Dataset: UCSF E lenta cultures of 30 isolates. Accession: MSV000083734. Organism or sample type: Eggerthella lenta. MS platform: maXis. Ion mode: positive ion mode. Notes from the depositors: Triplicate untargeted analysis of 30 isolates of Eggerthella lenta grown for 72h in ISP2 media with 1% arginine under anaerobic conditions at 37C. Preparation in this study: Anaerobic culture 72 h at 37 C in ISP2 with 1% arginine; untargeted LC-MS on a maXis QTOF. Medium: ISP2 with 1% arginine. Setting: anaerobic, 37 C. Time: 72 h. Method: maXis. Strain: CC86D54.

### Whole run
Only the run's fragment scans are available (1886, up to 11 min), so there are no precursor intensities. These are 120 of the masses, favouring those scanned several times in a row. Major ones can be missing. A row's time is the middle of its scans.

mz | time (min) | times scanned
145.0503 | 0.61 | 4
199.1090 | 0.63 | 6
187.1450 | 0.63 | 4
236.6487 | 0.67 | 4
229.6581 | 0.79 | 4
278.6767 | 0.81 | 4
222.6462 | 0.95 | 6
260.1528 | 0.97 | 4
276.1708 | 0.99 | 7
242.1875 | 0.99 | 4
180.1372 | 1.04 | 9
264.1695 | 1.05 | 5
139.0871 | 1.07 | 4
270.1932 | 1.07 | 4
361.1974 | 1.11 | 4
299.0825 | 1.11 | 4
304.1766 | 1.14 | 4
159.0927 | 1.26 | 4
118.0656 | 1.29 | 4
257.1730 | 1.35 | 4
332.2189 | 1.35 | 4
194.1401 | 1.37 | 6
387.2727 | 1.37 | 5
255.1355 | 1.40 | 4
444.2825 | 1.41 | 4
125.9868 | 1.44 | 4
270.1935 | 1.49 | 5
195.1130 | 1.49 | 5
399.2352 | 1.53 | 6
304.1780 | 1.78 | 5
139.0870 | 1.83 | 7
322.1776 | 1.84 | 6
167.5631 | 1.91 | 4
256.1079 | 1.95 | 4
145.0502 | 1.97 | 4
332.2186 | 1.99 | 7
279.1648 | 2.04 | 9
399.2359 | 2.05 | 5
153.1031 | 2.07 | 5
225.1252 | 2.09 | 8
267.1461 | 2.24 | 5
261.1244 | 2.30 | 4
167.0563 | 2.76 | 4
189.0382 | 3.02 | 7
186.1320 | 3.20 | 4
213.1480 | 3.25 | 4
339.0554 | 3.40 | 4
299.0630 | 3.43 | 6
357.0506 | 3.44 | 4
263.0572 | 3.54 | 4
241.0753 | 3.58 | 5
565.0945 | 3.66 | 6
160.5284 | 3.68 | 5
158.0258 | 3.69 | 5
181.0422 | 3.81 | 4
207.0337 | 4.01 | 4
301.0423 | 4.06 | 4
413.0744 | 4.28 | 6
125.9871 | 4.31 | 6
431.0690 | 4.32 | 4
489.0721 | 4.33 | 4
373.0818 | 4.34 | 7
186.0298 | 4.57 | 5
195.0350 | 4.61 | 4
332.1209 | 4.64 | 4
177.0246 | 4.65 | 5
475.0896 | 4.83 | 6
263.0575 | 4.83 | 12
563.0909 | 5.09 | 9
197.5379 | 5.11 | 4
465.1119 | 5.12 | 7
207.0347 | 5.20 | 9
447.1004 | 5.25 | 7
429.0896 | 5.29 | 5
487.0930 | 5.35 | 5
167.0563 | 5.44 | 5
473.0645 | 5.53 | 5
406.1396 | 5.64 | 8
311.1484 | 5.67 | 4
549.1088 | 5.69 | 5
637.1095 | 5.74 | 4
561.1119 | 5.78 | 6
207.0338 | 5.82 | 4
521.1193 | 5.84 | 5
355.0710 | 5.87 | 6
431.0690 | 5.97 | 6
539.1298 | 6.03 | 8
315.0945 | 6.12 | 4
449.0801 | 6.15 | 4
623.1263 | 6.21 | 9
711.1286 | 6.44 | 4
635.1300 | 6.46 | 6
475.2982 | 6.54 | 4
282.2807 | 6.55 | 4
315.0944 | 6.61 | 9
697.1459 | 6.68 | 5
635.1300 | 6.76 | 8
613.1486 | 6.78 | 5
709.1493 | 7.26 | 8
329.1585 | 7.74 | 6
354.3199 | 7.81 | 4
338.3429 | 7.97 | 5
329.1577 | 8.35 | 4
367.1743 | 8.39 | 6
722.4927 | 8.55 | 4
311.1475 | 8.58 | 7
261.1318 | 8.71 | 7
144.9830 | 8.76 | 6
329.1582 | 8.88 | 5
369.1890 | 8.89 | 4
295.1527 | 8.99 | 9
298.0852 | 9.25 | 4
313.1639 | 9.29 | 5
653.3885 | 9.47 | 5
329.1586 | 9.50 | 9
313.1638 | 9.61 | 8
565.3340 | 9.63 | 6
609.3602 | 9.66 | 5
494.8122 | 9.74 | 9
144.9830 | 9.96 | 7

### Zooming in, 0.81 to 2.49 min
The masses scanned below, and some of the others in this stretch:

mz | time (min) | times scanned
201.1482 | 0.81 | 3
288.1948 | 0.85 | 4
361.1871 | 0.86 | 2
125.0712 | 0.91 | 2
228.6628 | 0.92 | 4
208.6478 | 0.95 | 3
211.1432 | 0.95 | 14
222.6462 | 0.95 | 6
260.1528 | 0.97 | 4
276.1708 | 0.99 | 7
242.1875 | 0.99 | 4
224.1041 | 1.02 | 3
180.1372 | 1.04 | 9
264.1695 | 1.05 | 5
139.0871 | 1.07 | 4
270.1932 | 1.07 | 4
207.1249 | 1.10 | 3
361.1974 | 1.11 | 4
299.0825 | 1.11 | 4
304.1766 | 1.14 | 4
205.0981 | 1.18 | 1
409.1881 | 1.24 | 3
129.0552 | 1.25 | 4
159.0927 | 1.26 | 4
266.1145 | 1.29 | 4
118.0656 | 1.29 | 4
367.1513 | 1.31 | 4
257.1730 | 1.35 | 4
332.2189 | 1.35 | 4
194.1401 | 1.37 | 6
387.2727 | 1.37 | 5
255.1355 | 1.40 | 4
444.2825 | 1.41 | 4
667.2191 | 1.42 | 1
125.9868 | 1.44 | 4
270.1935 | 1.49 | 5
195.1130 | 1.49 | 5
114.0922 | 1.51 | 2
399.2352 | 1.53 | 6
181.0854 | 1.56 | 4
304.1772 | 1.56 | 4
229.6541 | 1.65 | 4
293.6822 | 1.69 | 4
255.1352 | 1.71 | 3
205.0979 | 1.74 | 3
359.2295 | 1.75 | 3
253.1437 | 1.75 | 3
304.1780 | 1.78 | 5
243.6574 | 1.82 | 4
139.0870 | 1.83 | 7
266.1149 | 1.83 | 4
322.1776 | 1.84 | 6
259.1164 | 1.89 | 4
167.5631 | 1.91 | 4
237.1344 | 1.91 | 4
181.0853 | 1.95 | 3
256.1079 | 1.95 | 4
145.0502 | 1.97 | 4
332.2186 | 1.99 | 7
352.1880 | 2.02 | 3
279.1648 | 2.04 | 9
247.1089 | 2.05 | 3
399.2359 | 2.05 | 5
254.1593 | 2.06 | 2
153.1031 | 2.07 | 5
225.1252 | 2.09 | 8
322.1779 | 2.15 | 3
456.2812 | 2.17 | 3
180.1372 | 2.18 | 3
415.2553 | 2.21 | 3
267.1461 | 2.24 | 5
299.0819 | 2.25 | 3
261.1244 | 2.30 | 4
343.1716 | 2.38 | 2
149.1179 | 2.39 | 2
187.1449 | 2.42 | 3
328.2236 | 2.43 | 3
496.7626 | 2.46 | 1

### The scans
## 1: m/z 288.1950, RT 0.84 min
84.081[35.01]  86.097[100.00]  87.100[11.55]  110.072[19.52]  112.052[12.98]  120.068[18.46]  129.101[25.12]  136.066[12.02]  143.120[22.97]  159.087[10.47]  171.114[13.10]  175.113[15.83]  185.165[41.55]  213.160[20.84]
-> Ion formula probably C13H26N3O4+. (p = 0.73).
Peak assignments:
- 213.160 C11H21N2O2+
- 185.165 C10H21N2O+
- 171.114 C8H15N2O2+
- 120.068 C7H8N2+•
- 110.072 C5H8N3+
- 86.097 C5H12N+
- 84.081 C5H10N+

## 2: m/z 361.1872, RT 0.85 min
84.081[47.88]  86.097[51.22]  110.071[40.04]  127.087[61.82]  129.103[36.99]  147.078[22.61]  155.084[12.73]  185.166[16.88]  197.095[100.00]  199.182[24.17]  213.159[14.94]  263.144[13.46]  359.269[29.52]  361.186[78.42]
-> By mass alone: 127.087 C6H11N2O+, 110.071 C5H8N3+, 86.097 C5H12N+, 84.081 C5H10N+. Formula: undetermined. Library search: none.

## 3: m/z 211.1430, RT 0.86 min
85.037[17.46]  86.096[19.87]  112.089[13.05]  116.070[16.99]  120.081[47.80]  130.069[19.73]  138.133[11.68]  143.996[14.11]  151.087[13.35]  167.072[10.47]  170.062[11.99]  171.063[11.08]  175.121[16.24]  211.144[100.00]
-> Ion formula probably C11H19N2O2+. A better scan would help confirm this.

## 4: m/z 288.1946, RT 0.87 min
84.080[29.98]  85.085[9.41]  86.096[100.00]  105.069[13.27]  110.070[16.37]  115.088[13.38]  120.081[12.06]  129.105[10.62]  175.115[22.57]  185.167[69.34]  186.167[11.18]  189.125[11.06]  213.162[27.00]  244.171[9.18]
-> Neutral losses: C2H5NO2 to 213.162. By mass alone: 120.081 C8H10N+, 115.088 C5H11N2O+, 86.096 C5H12N+, 84.080 C5H10N+. Formula: undetermined. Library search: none.

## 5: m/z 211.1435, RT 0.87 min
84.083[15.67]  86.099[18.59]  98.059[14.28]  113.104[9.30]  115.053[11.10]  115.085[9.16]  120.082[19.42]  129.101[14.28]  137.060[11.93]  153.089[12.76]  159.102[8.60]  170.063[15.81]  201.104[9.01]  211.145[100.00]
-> Ion formula probably C11H19N2O2+. A better scan would help confirm this.

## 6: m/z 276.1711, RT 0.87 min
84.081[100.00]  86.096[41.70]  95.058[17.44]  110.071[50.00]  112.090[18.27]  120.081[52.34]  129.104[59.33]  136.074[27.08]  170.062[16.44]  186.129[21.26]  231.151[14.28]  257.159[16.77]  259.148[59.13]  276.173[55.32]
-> C15H22N3O2+; most likely C15H21N3O2 as [M+H]+. No structure assigned.

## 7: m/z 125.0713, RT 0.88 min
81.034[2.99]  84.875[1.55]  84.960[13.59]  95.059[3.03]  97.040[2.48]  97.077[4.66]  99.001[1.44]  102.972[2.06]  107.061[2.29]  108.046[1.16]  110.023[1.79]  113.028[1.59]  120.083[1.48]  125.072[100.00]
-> C6H9N2O+; most likely C6H8N2O as [M+H]+. No structure assigned.

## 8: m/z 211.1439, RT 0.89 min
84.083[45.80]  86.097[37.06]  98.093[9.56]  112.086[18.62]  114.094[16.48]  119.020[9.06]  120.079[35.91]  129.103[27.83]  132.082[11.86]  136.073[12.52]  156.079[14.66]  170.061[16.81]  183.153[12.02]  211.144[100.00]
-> Ion formula probably C11H19N2O2+.

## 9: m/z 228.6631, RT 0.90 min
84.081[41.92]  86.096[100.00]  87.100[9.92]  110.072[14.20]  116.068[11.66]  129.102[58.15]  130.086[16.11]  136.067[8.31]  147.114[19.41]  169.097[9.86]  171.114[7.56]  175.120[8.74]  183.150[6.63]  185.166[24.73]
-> Formula: undetermined. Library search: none.

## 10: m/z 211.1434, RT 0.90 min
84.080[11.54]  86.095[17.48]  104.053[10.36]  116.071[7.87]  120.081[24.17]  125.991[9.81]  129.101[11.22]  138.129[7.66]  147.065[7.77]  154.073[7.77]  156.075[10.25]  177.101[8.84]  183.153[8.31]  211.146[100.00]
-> Ion formula probably C11H19N2O2+. A better scan would help confirm this.

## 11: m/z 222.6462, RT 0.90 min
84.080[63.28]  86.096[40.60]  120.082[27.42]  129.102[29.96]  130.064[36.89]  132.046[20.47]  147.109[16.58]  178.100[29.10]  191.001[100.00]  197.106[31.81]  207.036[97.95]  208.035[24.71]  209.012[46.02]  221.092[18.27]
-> Formula: undetermined. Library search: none.

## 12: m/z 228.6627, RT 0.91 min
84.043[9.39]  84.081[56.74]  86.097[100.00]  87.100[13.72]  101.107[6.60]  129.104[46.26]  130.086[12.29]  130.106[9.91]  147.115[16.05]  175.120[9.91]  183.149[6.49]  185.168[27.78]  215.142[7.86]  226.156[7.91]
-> Formula: undetermined. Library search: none.

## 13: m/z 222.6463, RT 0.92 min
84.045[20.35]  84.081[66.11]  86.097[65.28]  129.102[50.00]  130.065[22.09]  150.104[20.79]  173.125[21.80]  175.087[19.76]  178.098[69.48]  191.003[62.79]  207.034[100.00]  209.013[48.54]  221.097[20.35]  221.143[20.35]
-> Formula: undetermined. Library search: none.

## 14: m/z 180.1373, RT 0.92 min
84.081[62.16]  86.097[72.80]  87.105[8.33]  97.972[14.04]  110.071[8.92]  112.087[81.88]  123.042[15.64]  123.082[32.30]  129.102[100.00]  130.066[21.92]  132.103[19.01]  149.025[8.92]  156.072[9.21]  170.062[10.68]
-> By mass alone: 86.097 C5H12N+, 84.081 C5H10N+. Formula: undetermined. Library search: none.

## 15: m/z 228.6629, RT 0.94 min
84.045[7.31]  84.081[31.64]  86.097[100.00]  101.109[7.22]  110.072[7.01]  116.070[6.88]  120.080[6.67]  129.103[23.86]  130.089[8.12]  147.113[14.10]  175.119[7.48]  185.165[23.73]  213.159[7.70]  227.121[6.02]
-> Formula: undetermined. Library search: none.

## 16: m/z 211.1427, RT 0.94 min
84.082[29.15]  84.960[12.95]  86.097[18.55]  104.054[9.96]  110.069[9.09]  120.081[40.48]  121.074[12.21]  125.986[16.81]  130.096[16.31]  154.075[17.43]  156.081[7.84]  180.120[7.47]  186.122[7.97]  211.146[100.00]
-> By mass alone: 86.097 C5H12N+, 84.082 C5H10N+. Formula: undetermined. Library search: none.

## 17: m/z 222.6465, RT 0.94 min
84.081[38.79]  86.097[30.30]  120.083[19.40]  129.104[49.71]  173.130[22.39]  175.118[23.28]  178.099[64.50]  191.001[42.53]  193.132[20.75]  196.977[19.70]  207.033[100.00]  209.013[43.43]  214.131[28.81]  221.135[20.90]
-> Formula: undetermined. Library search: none.

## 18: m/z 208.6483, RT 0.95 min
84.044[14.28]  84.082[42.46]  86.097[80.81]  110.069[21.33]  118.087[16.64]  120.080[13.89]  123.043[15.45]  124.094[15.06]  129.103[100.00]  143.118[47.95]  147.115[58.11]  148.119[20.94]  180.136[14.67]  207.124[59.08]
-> Formula: undetermined. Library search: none.

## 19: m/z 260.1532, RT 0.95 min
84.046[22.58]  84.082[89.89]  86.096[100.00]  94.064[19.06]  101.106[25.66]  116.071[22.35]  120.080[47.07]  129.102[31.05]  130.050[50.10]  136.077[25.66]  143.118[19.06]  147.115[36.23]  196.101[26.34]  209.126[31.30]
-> By mass alone: 86.096 C5H12N+, 84.082 C5H10N+. Formula: undetermined. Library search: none.

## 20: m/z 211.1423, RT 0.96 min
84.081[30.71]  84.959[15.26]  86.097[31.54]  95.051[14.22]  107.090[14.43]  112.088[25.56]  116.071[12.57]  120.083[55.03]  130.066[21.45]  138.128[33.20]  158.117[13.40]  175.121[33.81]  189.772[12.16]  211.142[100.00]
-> Neutral losses: 2 H2O to 175.121. By mass alone: 138.128 C9H16N+, 116.071 C5H10NO2+, 86.097 C5H12N+, 84.081 C5H10N+. Formula: undetermined. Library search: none.

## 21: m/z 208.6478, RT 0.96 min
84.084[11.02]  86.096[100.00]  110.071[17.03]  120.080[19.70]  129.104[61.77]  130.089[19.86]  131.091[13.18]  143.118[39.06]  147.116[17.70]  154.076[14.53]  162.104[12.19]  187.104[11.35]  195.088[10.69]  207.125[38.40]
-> Formula: undetermined. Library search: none.

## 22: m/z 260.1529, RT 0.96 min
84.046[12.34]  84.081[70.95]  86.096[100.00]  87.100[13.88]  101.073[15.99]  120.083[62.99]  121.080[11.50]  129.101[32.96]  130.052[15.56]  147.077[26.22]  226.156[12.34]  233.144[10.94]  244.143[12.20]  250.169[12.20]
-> By mass alone: 86.096 C5H12N+, 84.081 C5H10N+. Formula: undetermined. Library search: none.

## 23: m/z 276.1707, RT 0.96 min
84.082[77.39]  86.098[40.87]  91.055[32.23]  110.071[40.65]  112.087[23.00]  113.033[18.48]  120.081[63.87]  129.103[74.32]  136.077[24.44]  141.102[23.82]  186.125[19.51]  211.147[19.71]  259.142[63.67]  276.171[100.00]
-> C15H22N3O2+; most likely C15H21N3O2 as [M+H]+. No structure assigned.

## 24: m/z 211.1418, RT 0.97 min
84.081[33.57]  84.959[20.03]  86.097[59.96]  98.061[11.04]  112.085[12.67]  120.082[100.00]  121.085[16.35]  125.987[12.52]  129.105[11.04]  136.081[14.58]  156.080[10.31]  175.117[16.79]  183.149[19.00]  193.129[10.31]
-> By mass alone: 86.097 C5H12N+, 84.081 C5H10N+. Formula: undetermined. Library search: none.

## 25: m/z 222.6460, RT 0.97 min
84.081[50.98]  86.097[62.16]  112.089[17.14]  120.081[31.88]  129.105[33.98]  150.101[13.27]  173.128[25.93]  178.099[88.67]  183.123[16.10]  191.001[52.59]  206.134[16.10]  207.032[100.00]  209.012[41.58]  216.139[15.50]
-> Formula: undetermined. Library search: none.

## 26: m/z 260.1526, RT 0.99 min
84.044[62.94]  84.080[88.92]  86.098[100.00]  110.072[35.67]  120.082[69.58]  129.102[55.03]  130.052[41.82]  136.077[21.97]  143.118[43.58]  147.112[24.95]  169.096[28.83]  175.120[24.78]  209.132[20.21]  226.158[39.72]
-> [M+H]+ of C13H17N5O; a weak lead is 1,N6-Hydroxy-epoxyoctenal-adenine, CCCCCC(O)c1cnc2c3[nH]cnc3ncn12 or something close to it. The call may need more than this one scan. (p = 0.53).
Peak assignments:
- 169.096 C6H11N5O+•
- 143.118 C7H15N2O+
- 129.102 C6H13N2O+
- 120.082 C8H10N+
- 110.072 C5H8N3+
- 86.098 C5H12N+
- 84.080 C5H10N+
- 84.044 C4H6NO+
Structure candidates for C13H17N5O [M+H]+, most likely first:
- 1,N6-Hydroxy-epoxyoctenal-adenine, CCCCCC(O)c1cnc2c3[nH]cnc3ncn12, p=0.38
- not listed, p=0.62

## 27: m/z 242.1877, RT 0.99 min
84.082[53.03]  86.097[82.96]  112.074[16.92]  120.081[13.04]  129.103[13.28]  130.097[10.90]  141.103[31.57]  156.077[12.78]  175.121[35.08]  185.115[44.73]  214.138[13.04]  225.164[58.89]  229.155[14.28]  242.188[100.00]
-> The ion is C12H24N3O2+. A better scan would help confirm this. (p = 0.93).
Peak assignments:
- 242.188 C12H24N3O2+ precursor
- 156.077 C6H10N3O2+
- 141.103 C7H13N2O+
- 130.097 C5H12N3O+
- 129.103 C6H13N2O+
- 120.081 C8H10N+
- 86.097 C5H12N+
- 84.082 C5H10N+
Structure candidates for C12H25N3O3 [M+H-H2O]+, most likely first:
- H-Lys-Leu-OH, CC(C)CC(NC(=O)C(N)CCCCN)C(=O)O, p=0.17
- not listed, p=0.83

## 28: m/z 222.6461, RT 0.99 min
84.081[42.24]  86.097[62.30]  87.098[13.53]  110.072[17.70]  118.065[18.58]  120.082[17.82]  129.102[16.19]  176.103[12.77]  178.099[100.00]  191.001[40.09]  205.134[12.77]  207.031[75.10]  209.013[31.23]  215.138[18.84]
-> Formula: undetermined. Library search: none.

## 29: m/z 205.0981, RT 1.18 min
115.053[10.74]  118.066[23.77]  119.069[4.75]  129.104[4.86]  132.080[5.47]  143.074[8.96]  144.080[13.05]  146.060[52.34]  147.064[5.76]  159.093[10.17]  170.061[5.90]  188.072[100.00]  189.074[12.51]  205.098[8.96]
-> Neutral formula C11H12N2O2 ([M+H]+); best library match Tryptophan, SMILES NC(Cc1c[nH]c2ccccc12)C(=O)O. Regioisomers cannot be ruled out by MS2.
Peak assignments:
- 205.098 C11H13N2O2+ precursor
- 188.072 C11H10NO2+
- 170.061 C11H8NO+
- 159.093 C10H11N2+ tryptophan immonium
- 146.060 C9H8NO+
- 144.080 C10H10N+
- 132.080 C9H10N+ from *Cc1c[nH]c2ccccc12
- 118.066 C8H8N+ from *c1c[nH]c2ccccc12

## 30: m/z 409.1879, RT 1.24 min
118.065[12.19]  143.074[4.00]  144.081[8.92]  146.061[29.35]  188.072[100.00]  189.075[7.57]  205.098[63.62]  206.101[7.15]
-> Comes out with scan 29, and the two masses fit one molecule, C11H12N2O2, as [M+H]+ there and [2M+H]+ here. So this ion is probably C22H25N4O4+.
Peak assignments:
- 205.098 C11H13N2O2+
- 188.072 C11H10NO2+
- 146.061 C9H8NO+
- 144.081 C10H10N+
- 118.065 C8H8N+

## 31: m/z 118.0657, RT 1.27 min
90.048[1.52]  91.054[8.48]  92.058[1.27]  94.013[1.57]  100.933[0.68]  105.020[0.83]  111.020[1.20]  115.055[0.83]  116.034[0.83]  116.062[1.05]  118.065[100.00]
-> The ion is C8H8N+. (p = 1.00).
Peak assignments:
- 118.065 C8H8N+ precursor
- 91.054 C7H7+

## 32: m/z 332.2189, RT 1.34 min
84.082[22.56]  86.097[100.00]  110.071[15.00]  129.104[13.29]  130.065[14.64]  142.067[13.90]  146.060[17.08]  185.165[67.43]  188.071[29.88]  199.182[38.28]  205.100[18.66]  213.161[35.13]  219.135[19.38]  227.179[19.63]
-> C15H30N3O5+; most likely C15H29N3O5 as [M+H]+. No structure assigned. (p = 0.96).
Peak assignments:
- 219.135 C9H19N2O4+
- 213.161 C11H21N2O2+
- 199.182 C11H23N2O+
- 185.165 C10H21N2O+
- 146.060 C9H8NO+
- 130.065 C9H8N+
- 110.071 C5H8N3+
- 86.097 C5H12N+

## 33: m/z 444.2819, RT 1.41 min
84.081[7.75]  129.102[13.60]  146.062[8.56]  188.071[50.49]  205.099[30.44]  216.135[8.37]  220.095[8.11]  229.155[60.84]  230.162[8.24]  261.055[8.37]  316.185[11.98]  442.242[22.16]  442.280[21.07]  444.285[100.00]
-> C20H38N5O6+; most likely C20H37N5O6 as [M+H]+. No structure assigned. (p = 0.95).
Peak assignments:
- 229.155 C11H21N2O3+
- 216.135 C9H18N3O3+
- 188.071 C11H10NO2+
- 129.102 C6H13N2O+
- 84.081 C5H10N+

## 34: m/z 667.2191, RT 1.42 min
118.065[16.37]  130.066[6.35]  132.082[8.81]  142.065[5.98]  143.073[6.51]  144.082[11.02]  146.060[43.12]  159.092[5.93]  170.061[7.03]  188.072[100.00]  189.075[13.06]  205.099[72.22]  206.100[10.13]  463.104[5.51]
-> By mass alone: 159.092 C10H11N2+, 142.065 C10H8N+, 132.082 C9H10N+, 130.066 C9H8N+, 118.065 C8H8N+. Formula: undetermined. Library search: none.

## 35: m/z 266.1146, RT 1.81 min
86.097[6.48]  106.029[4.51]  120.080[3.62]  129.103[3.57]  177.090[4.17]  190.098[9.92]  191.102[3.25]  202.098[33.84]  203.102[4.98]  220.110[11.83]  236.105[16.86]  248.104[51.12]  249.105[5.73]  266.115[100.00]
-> The ion is C12H16N3O4+. (p = 0.99).
Peak assignments:
- 266.115 C12H16N3O4+ precursor
- 248.104 C12H14N3O3+
- 236.105 C11H14N3O3+
- 202.098 C11H12N3O+
- 190.098 C10H12N3O+
- 129.103 C6H13N2O+
- 120.080 C8H10N+
- 106.029 C6H4NO+
- 86.097 C5H12N+

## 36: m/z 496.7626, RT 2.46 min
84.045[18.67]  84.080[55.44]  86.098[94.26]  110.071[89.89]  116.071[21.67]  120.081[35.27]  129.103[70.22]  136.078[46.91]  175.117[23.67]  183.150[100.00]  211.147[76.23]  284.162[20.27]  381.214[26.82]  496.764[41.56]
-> By mass alone: 120.081 C8H10N+, 116.071 C5H10NO2+, 86.098 C5H12N+, 84.080 C5H10N+, 84.045 C4H6NO+. Formula: undetermined. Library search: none.

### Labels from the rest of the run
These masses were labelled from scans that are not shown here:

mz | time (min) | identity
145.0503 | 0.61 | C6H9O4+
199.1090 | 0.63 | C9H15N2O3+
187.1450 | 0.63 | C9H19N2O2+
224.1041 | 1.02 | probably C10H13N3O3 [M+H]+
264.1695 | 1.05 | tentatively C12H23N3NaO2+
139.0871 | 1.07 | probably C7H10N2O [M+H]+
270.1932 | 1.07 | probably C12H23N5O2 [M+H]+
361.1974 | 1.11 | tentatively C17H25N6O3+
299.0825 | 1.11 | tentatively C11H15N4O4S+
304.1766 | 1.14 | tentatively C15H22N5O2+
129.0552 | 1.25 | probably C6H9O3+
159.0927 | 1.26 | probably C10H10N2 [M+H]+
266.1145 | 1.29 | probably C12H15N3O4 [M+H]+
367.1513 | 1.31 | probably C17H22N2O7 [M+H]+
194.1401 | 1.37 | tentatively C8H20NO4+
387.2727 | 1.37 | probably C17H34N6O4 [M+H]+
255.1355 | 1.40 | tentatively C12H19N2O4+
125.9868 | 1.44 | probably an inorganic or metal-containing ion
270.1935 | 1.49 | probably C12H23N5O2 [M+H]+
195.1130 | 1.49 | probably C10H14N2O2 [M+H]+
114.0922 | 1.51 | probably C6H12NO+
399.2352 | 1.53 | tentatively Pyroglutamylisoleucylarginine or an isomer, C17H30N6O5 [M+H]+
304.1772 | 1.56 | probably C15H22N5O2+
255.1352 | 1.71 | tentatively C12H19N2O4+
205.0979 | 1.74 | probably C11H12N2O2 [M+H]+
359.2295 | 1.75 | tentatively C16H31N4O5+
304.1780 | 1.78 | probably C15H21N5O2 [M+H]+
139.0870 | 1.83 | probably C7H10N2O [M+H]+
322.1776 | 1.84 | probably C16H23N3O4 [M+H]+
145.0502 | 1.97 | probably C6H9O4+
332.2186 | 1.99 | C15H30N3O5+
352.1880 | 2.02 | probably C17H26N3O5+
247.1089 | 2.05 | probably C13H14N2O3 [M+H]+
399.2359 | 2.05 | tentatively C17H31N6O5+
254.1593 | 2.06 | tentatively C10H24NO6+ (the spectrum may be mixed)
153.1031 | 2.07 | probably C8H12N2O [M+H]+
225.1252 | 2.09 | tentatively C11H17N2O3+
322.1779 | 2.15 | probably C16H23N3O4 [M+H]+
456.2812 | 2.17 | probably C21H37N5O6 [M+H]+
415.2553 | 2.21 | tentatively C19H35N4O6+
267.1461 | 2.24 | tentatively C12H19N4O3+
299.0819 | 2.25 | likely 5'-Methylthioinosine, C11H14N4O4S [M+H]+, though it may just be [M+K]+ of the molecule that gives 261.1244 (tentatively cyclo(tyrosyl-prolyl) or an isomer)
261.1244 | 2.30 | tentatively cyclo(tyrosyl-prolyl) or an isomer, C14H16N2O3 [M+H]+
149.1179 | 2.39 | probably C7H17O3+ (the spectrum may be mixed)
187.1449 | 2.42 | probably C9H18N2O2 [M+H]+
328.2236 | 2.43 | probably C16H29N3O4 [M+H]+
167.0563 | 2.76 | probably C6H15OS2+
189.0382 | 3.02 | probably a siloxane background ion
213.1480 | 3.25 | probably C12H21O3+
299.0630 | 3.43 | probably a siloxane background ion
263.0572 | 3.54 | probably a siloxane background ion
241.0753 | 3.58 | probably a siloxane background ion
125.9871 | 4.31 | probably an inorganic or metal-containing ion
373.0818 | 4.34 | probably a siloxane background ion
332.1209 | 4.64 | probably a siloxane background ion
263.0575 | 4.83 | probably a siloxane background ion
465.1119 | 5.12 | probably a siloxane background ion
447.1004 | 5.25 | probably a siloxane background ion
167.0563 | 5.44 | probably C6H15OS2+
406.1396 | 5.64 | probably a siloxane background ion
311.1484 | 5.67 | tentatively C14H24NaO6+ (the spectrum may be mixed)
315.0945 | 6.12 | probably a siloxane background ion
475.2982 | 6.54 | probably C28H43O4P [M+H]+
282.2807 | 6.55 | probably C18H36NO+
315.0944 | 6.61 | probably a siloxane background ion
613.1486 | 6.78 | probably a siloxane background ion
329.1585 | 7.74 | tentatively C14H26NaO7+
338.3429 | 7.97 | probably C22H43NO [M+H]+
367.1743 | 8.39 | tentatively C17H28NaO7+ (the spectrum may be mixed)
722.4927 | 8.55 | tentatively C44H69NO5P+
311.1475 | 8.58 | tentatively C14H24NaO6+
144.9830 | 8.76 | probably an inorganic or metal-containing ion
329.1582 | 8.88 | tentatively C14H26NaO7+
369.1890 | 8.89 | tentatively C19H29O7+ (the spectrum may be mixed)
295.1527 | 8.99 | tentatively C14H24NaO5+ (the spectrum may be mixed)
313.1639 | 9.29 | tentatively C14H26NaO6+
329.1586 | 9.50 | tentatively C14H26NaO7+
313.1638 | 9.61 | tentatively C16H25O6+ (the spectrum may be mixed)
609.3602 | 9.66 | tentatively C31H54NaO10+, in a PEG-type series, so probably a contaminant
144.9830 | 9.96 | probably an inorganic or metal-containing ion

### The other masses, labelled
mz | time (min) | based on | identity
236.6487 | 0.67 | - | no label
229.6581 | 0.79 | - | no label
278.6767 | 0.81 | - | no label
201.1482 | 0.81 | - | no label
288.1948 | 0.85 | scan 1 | tentatively C13H26N3O4+
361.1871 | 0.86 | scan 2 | no label
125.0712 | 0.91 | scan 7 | probably C6H8N2O [M+H]+
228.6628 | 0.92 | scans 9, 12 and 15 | no label
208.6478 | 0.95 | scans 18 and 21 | no label
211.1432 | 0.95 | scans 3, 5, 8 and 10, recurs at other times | tentatively C11H19N2O2+ (perhaps background, or a peak's tail)
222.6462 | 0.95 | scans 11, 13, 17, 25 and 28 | no label
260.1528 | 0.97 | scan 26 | tentatively 1,N6-Hydroxy-epoxyoctenal-adenine or an isomer, C13H17N5O [M+H]+
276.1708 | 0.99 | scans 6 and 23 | probably C15H21N3O2 [M+H]+
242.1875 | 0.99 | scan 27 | probably C12H24N3O2+
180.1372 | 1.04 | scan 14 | no label
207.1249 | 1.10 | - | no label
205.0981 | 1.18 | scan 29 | putatively Tryptophan, C11H12N2O2 [M+H]+
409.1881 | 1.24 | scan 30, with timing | probably [2M+H]+ of the molecule that gives 205.0981 (putatively Tryptophan)
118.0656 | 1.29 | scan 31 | C8H8N+
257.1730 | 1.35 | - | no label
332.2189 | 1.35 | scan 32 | probably C15H29N3O5 [M+H]+
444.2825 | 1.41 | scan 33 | probably C20H37N5O6 [M+H]+
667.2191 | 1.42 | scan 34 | no label
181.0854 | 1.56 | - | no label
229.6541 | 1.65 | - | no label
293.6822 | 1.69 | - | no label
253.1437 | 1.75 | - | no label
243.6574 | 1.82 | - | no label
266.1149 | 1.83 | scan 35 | C12H16N3O4+
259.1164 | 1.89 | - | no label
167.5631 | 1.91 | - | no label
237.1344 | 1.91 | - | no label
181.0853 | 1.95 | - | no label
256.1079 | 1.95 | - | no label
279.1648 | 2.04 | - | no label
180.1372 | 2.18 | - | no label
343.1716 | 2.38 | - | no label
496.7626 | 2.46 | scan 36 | no label
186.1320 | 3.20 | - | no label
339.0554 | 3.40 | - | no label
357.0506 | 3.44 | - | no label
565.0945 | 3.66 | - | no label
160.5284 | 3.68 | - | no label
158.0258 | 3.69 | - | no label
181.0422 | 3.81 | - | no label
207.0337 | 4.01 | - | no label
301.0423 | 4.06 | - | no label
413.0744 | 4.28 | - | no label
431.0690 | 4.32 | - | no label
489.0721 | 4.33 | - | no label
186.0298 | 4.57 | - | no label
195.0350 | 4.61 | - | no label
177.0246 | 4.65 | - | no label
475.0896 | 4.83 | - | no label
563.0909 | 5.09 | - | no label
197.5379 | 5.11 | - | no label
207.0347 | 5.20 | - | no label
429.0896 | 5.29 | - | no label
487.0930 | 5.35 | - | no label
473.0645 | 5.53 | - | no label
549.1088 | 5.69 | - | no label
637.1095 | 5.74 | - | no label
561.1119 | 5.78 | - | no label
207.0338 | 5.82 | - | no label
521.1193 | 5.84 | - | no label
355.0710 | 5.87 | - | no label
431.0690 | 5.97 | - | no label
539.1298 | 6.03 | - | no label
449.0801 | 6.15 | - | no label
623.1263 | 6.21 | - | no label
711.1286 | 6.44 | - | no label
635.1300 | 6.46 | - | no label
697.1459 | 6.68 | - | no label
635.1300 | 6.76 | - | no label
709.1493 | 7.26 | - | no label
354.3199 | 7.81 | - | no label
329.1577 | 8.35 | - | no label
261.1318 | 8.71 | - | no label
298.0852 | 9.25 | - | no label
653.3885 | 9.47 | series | probably an ethoxylated polymer, in a series with steps of C2H4O
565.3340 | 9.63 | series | probably an ethoxylated polymer, in a series with steps of C2H4O
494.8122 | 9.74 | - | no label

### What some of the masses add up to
- At 1.18 min, 2 masses probably come from one molecule, putatively Tryptophan (C11H12N2O2): 205.0981 [M+H]+ and 409.1881 [2M+H]+.